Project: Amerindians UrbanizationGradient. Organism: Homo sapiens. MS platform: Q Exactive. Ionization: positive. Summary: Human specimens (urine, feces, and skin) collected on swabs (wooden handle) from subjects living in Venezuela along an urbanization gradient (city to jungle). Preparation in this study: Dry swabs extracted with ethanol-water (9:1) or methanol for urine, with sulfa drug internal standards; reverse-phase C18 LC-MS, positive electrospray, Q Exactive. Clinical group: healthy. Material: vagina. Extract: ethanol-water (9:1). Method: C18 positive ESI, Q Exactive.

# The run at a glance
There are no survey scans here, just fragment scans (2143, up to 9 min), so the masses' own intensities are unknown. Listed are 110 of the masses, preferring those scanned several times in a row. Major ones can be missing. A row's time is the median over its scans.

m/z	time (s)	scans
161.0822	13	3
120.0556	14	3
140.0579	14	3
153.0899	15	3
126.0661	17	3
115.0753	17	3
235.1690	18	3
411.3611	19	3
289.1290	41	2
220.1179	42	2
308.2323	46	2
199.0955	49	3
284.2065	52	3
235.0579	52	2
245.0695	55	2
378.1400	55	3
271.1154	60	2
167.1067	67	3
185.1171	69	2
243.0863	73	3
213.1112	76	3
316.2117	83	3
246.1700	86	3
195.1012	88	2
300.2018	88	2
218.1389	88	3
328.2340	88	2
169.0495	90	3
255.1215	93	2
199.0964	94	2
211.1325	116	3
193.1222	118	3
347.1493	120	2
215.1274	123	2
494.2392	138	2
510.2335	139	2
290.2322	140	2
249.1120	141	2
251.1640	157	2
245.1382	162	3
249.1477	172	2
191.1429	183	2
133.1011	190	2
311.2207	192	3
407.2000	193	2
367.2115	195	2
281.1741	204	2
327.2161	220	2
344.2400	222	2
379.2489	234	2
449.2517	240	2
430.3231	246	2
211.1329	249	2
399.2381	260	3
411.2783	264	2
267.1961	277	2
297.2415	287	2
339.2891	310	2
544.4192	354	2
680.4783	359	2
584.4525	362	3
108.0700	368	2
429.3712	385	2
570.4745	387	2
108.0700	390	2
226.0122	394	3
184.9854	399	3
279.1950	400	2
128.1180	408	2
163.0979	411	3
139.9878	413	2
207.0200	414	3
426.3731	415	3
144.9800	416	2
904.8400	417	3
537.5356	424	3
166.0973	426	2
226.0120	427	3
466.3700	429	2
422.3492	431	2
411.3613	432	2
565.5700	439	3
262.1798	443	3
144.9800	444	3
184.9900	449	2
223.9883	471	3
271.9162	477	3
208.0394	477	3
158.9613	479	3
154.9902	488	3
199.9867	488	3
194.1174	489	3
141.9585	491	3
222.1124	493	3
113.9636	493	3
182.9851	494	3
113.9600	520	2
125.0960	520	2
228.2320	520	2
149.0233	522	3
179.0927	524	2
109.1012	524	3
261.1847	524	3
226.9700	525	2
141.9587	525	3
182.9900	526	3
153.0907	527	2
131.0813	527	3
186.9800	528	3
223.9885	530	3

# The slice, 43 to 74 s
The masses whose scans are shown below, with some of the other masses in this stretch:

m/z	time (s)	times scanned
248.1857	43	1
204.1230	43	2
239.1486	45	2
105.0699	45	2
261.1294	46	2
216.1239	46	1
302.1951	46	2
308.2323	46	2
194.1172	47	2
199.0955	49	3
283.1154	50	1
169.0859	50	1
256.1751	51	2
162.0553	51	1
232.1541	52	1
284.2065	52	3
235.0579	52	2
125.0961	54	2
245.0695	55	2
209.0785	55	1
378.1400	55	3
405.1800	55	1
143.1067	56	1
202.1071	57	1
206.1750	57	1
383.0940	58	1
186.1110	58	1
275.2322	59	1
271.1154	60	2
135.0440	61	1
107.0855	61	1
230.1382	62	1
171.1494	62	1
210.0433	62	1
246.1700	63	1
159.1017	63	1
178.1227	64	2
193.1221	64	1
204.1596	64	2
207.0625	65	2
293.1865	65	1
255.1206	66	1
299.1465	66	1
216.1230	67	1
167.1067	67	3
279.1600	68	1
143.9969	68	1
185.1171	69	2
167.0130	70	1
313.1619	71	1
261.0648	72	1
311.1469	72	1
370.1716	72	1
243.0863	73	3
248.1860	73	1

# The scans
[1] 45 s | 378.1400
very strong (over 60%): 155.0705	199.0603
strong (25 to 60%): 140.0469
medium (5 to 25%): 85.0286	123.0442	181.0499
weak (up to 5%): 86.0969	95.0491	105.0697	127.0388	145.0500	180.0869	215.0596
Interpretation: Glucosyringic acid, COc1cc(C(=O)O)cc(OC)c1OC1OC(CO)C(O)C(O)C1O or a close isomer (C15H20O10, [M+NH4]+).
Chance of each structure for C15H20O10 [M+NH4]+:
  Glucosyringic acid, COc1cc(C(=O)O)cc(OC)c1OC1OC(CO)C(O)C(O)C1O: 0.40
  Benzoic acid + 1O, 2MeO, O-Hex, COc1cc(C(=O)OC2OC(CO)C(O)C(O)C2O)cc(OC)c1O: 0.12
  other: 0.48
Assigned peaks:
  85.0286: C4H5O2+
  123.0442: C7H7O2+
  140.0469: C7H8O3+•
  155.0705: C8H11O3+
  180.0869: C6H14NO5+
  181.0499: C9H9O4+
  199.0603: C9H11O5+

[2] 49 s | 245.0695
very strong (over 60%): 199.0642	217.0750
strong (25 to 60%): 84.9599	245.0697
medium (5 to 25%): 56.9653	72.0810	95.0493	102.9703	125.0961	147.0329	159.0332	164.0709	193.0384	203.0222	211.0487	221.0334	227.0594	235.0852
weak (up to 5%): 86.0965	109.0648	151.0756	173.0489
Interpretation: Likely metal adduct ion.

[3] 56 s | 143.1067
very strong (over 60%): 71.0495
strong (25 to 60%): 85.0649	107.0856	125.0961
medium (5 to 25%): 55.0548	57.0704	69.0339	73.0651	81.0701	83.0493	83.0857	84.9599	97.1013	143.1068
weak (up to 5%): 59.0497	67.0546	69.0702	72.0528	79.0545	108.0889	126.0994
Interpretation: Ion formula C8H15O2+; adduct and structure open.
Assigned peaks:
  55.0548: C4H7+ (loss of C4H8O2)
  57.0704: C4H9+ (loss of C4H6O2)
  67.0546: C5H7+ (loss of C3H8O2)
  69.0339: C4H5O+ (loss of C4H10O)
  71.0495: C4H7O+ (loss of C4H8O)
  73.0651: C4H9O+ (loss of C4H6O)
  79.0545: C6H7+
  81.0701: C6H9+ (loss of C2H6O2)
  83.0493: C5H7O+ (loss of C3H8O)
  83.0857: C6H11+ (loss of C2H4O2)
  85.0649: C5H9O+ (loss of C3H6O)
  97.1013: C7H13+ (loss of CH2O2)
  107.0856: C8H11+ (loss of 2 H2O)
  143.1068: C8H15O2+ (precursor)

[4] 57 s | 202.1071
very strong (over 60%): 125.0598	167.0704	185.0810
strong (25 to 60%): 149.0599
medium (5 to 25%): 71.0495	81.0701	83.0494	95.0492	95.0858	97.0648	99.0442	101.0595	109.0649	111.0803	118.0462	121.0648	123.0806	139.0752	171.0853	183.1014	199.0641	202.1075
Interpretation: Ion formula C9H16NO4+; adduct and structure open.
Assigned peaks:
  71.0495: C4H7O+
  81.0701: C6H9+
  83.0494: C5H7O+
  95.0492: C6H7O+
  95.0858: C7H11+
  97.0648: C6H9O+
  99.0442: C5H7O2+
  101.0595: C5H9O2+
  109.0649: C7H9O+ (loss of C2H7NO3)
  111.0803: C7H11O+ (loss of C2H5NO3)
  121.0648: C8H9O+
  125.0598: C7H9O2+ (loss of C2H7NO2)
  139.0752: C8H11O2+ (loss of CH5NO2)
  149.0599: C9H9O2+ (loss of 2 H2O + NH3)
  167.0704: C9H11O3+ (loss of H2O + NH3)
  185.0810: C9H13O4+ (loss of NH3)
  202.1075: C9H16NO4+ (precursor)

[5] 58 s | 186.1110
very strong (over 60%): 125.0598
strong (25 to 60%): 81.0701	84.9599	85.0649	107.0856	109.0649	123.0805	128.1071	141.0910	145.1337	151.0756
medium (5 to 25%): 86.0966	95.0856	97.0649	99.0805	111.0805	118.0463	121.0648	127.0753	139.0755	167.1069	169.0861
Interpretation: Low-mass fragments fit 107.0856 C8H11+, 95.0856 C7H11+, 86.0966 C5H12N+, 81.0701 C6H9+. Often a marker: 86.0966 (leucine or isoleucine immonium); isomers are possible.

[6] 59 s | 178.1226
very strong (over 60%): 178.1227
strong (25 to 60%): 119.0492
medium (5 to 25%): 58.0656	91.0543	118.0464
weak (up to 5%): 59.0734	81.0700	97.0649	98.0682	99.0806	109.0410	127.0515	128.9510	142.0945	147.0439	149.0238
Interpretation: Ion formula C11H16NO+; adduct and structure open.
Chance of each structure for C11H16NO [M]+:
  (3-formylphenyl)methyl-trimethylazanium, C[N+](C)(C)Cc1cccc(C=O)c1: 0.30
  (2-formylphenyl)methyl-trimethylazanium, C[N+](C)(C)Cc1ccccc1C=O: 0.27
  trimethyl(phenacyl)azanium, C[N+](C)(C)CC(=O)c1ccccc1: 0.16
  (4-formylphenyl)methyl-trimethylazanium, C[N+](C)(C)Cc1ccc(C=O)cc1: 0.04
  other: 0.23
Assigned peaks:
  58.0656: C3H8N+
  81.0700: C6H9+ (loss of C5H7NO)
  91.0543: C7H7+ (loss of C4H9NO)
  97.0649: C6H9O+ (loss of C5H7N)
  119.0492: C8H7O+ (loss of C3H9N)
  178.1227: C11H16NO+ (precursor)

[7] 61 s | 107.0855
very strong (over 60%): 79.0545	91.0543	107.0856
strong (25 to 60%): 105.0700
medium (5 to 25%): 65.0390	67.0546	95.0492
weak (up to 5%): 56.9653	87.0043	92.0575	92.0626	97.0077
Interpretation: Ion formula C8H11+; adduct and structure open.
Assigned peaks:
  65.0390: C5H5+ (loss of C3H6)
  67.0546: C5H7+ (loss of C3H4)
  79.0545: C6H7+ (loss of C2H4)
  91.0543: C7H7+ (loss of CH4)
  107.0856: C8H11+ (precursor)

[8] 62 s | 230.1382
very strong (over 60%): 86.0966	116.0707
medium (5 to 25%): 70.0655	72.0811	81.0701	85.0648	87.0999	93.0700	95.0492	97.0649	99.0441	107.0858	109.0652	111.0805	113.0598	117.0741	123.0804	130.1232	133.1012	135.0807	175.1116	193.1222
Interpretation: Ion formula C11H20NO4+; adduct and structure open.
Assigned peaks:
  81.0701: C6H9+
  85.0648: C5H9O+
  93.0700: C7H9+
  95.0492: C6H7O+
  97.0649: C6H9O+
  99.0441: C5H7O2+
  107.0858: C8H11+
  109.0652: C7H9O+
  111.0805: C7H11O+
  113.0598: C6H9O2+

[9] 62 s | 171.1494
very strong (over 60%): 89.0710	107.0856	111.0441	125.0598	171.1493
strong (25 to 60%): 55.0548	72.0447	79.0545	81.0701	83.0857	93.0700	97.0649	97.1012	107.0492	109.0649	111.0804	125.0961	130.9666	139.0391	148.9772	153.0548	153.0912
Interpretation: Best ion formula, uncertain: C9H19N2O+. This scan alone may not settle the call.

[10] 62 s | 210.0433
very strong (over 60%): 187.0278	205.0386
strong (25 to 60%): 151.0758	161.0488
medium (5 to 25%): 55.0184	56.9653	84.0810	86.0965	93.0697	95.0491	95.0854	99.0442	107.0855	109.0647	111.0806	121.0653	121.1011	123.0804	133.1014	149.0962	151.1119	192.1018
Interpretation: Probably not a sample metabolite as such: calcium adduct ion, CaC8H12NO3+.

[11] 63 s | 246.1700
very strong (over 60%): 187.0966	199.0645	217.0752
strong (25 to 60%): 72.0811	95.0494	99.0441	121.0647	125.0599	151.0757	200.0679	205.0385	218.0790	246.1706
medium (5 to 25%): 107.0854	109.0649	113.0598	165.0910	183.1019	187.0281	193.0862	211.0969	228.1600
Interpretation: Likely formula C12H24NO4 ([M]+, ion C12H24NO4+).
Chance of each structure for C12H24NO4 [M]+:
  2-(6-carboxyhexanoyloxy)ethyl-trimethylazanium, C[N+](C)(C)CCOC(=O)CCCCCC(=O)O (in silico): 0.12
  other: 0.88
Assigned peaks:
  72.0811: C4H10N+
  95.0494: C6H7O+
  99.0441: C5H7O2+
  107.0854: C8H11+
  109.0649: C7H9O+
  113.0598: C6H9O2+
  121.0647: C8H9O+
  125.0599: C7H9O2+
  151.0757: C9H11O2+
  165.0910: C10H13O2+
  183.1019: C10H15O3+
  187.0966: C9H15O4+ (loss of C3H9N)
  228.1600: C12H22NO3+ (loss of H2O)
  246.1706: C12H24NO4+ (precursor)

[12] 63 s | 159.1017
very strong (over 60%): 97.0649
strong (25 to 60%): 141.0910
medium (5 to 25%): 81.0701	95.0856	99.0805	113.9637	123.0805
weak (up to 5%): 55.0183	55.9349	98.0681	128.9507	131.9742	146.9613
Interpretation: Likely formula C8H14O3 ([M+H]+, ion C8H15O3+).
Assigned peaks:
  81.0701: C6H9+ (loss of C2H6O3)
  95.0856: C7H11+ (loss of CH2O2 + H2O)
  97.0649: C6H9O+ (loss of C2H6O2)
  99.0805: C6H11O+ (loss of C2H4O2)
  141.0910: C8H13O2+ (loss of H2O)

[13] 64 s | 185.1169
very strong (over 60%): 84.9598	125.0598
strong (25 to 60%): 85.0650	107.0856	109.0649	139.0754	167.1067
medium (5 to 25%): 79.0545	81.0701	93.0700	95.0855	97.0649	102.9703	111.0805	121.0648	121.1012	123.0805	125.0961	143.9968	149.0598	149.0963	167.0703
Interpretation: Likely formula C10H16O3 ([M+H]+, ion C10H17O3+).
Assigned peaks:
  79.0545: C6H7+
  81.0701: C6H9+
  85.0650: C5H9O+
  93.0700: C7H9+ (loss of C3H8O3)
  95.0855: C7H11+ (loss of C3H6O3)
  97.0649: C6H9O+ (loss of C4H8O2)
  107.0856: C8H11+ (loss of C2H6O3)
  109.0649: C7H9O+ (loss of C3H8O2)
  111.0805: C7H11O+ (loss of C3H6O2)
  121.0648: C8H9O+
  125.0598: C7H9O2+ (loss of C3H8O)
  139.0754: C8H11O2+ (loss of C2H6O)
  149.0963: C10H13O+ (loss of 2 H2O)
  167.1067: C10H15O2+ (loss of H2O)

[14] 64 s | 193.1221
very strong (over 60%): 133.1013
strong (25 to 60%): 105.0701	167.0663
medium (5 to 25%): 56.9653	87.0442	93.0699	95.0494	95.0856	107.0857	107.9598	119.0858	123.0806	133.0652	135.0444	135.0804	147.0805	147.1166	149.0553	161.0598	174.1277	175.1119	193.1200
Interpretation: Likely formula C12H16O2 ([M+H]+, ion C12H17O2+).
Assigned peaks:
  87.0442: C4H7O2+
  93.0699: C7H9+
  95.0494: C6H7O+ (loss of C6H10O)
  95.0856: C7H11+ (loss of C5H6O2)
  105.0701: C8H9+ (loss of C4H8O2)
  107.0857: C8H11+ (loss of C4H6O2)
  119.0858: C9H11+ (loss of C3H6O2)
  133.0652: C9H9O+ (loss of C3H8O)
  135.0444: C8H7O2+ (loss of C4H10)
  147.0805: C10H11O+ (loss of C2H6O)
  147.1166: C11H15+ (loss of CH2O2)
  175.1119: C12H15O+ (loss of H2O)

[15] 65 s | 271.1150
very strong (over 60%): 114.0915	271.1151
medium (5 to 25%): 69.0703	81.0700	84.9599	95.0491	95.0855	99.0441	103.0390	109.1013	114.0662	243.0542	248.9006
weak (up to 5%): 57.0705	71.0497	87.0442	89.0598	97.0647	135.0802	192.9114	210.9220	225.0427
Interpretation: Best ion formula, uncertain: C11H20NaO6+.

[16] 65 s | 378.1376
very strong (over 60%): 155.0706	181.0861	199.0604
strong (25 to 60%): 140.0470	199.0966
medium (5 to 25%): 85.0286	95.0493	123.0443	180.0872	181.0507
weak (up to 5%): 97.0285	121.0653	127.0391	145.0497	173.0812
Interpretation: Glucosyringic acid, COc1cc(C(=O)O)cc(OC)c1OC1OC(CO)C(O)C(O)C1O or a close isomer (C15H20O10, [M+NH4]+). Likely class: Tannins.
Chance of each structure for C15H20O10 [M+NH4]+:
  Glucosyringic acid, COc1cc(C(=O)O)cc(OC)c1OC1OC(CO)C(O)C(O)C1O: 0.35
  Benzoic acid + 1O, 2MeO, O-Hex, COc1cc(C(=O)OC2OC(CO)C(O)C(O)C2O)cc(OC)c1O: 0.18
  other: 0.47
Assigned peaks:
  85.0286: C4H5O2+
  95.0493: C6H7O+
  123.0443: C7H7O2+
  140.0470: C7H8O3+•
  145.0497: C6H9O4+
  155.0706: C8H11O3+
  180.0872: C6H14NO5+
  181.0507: C9H9O4+
  181.0861: C10H13O3+
  199.0604: C9H11O5+
  199.0966: C10H15O4+

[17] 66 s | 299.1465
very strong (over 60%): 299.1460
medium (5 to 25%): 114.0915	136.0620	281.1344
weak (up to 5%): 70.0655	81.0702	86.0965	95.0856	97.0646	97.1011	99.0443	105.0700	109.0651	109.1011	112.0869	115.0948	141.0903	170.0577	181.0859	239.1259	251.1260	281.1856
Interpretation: Losses from the precursor: C2H4O2 to 239.1259. Candidate ion formulas, none certain: C11H19N6O4+, score 0.83. The first would be C11H18N6O4 as [M+H]+. Under C11H19N6O4+: fragment formulas: 281.1344 C11H17N6O3+, 251.1260 C10H15N6O2+, 239.1259 C9H15N6O2+, 136.0620 C5H6N5+, 114.0915 C6H12NO+, 112.0869 C5H10N3+, 109.0651 C7H9O+, 99.0443 C5H7O2+, 97.1011 C7H13+, 97.0646 C6H9O+, 95.0856 C7H11+, 86.0965 C5H12N+, 81.0702 C6H9+, 70.0655 C4H8N+.

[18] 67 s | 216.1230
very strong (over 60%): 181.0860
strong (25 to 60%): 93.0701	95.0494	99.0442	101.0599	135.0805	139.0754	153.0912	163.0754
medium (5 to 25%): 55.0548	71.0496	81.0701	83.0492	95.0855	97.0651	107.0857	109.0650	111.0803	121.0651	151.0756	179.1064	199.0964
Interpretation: Ion formula C10H18NO4+; adduct and structure open.
Assigned peaks:
  55.0548: C4H7+
  71.0496: C4H7O+
  81.0701: C6H9+
  83.0492: C5H7O+
  93.0701: C7H9+
  95.0494: C6H7O+
  95.0855: C7H11+
  97.0651: C6H9O+
  99.0442: C5H7O2+
  101.0599: C5H9O2+
  107.0857: C8H11+
  109.0650: C7H9O+
  111.0803: C7H11O+
  121.0651: C8H9O+
  139.0754: C8H11O2+ (loss of C2H7NO2)
  151.0756: C9H11O2+
  153.0912: C9H13O2+ (loss of CH5NO2)
  163.0754: C10H11O2+ (loss of 2 H2O + NH3)
  181.0860: C10H13O3+ (loss of H2O + NH3)
  199.0964: C10H15O4+ (loss of NH3)

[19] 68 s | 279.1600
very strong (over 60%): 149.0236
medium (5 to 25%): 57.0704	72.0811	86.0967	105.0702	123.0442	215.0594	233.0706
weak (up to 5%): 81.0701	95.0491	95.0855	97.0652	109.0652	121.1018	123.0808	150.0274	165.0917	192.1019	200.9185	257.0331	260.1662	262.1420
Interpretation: Likely formula C16H22O4 ([M+H]+, ion C16H23O4+). Likely class: Benzene and substituted derivatives.
Chance of each structure for C16H22O4 [M+H]+:
  Diisobutyl phthalate, CC(C)COC(=O)c1ccccc1C(=O)OCC(C)C: 0.09
  Dibutyl phthalate, CCCCOC(=O)c1ccccc1C(=O)OCCCC: 0.07
  Octyl hydrogen phthalate, CCCCCCCCOC(=O)c1ccccc1C(=O)O: 0.05
  other: 0.79
Assigned peaks:
  57.0704: C4H9+
  105.0702: C8H9+
  123.0442: C7H7O2+
  149.0236: C8H5O3+

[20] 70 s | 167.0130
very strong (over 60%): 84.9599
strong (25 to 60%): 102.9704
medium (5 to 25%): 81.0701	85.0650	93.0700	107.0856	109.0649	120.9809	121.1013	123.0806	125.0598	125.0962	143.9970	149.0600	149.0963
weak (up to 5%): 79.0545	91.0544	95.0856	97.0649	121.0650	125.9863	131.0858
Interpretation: Probably not a sample metabolite as such: calcium adduct ion, CaC5H7N2O2+.

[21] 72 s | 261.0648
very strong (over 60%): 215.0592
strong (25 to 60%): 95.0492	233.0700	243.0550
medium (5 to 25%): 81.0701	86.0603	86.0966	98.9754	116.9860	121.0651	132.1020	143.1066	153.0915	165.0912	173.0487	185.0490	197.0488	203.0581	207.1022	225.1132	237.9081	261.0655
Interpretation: Likely metal adduct ion.

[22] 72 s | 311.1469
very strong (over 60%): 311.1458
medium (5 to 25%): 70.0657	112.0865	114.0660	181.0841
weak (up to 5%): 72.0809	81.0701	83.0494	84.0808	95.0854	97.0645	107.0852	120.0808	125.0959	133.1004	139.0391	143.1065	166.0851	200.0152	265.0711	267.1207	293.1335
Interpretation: Low-mass fragments fit 120.0808 C8H10N+, 114.0660 C4H8N3O+, 112.0865 C5H10N3+, 107.0852 C8H11+, 95.0854 C7H11+, 84.0808 C5H10N+, 83.0494 C5H7O+, 81.0701 C6H9+, 72.0809 C4H10N+, 70.0657 C4H8N+. Often a marker: 70.0657 (proline immonium); isomers are possible. Candidate ion formulas, none certain: C12H19N6O4+, score 0.42.

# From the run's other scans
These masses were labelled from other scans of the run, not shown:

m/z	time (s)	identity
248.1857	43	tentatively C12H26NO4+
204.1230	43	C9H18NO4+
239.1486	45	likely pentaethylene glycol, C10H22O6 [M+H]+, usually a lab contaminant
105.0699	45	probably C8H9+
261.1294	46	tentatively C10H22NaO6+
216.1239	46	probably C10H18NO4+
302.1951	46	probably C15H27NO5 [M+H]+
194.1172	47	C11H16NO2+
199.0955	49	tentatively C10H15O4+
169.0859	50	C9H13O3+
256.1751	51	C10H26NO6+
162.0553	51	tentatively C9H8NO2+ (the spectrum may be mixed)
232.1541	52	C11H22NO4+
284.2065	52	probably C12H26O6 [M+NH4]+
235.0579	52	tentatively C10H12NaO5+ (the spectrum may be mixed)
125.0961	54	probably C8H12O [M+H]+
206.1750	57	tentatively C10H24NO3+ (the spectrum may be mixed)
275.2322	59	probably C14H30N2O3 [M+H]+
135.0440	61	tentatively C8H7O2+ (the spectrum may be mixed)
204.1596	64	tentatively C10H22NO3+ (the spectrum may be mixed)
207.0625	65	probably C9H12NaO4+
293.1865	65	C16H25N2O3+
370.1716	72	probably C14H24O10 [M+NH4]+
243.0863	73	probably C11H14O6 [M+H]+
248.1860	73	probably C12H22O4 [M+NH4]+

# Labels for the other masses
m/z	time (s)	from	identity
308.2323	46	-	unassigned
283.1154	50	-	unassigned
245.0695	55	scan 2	probably a metal adduct ion
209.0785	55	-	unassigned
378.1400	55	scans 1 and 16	Glucosyringic acid or an isomer, C15H20O10 [M+NH4]+
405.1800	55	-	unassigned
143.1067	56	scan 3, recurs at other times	C8H15O2+ (perhaps background, or a peak's tail)
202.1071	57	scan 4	C9H16NO4+
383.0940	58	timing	probably [M+Na]+ of the molecule that gives 378.1400 (Glucosyringic acid or an isomer)
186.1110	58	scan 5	unassigned
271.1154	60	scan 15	tentatively C11H20NaO6+
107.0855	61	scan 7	C8H11+
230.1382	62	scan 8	C11H20NO4+
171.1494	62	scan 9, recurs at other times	tentatively C9H19N2O+ (perhaps background, or a peak's tail)
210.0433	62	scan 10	probably a calcium adduct ion
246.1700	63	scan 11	probably C12H24NO4 [M]+
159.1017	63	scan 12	probably C8H14O3 [M+H]+
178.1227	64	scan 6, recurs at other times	C11H16NO+ (perhaps background, or a peak's tail)
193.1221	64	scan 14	probably C12H16O2 [M+H]+
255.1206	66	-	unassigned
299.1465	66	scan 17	unassigned
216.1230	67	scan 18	C10H18NO4+
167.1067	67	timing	probably [M+H-H2O]+ of the molecule that gives 185.1171 (C10H16O3)
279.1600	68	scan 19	probably C16H22O4 [M+H]+
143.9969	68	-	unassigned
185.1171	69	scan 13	probably C10H16O3 [M+H]+
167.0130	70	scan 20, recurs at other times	probably a calcium adduct ion (perhaps background, or a peak's tail)
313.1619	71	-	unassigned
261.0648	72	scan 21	probably a metal adduct ion
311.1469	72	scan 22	unassigned

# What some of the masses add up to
- At 55 s, 2 masses probably come from one molecule, Glucosyringic acid or an isomer (C15H20O10): 378.1400 [M+NH4]+ and 383.0940 [M+Na]+.
- At 69 s, 2 masses probably come from one molecule, C10H16O3: 185.1171 [M+H]+ and 167.1067 [M+H-H2O]+.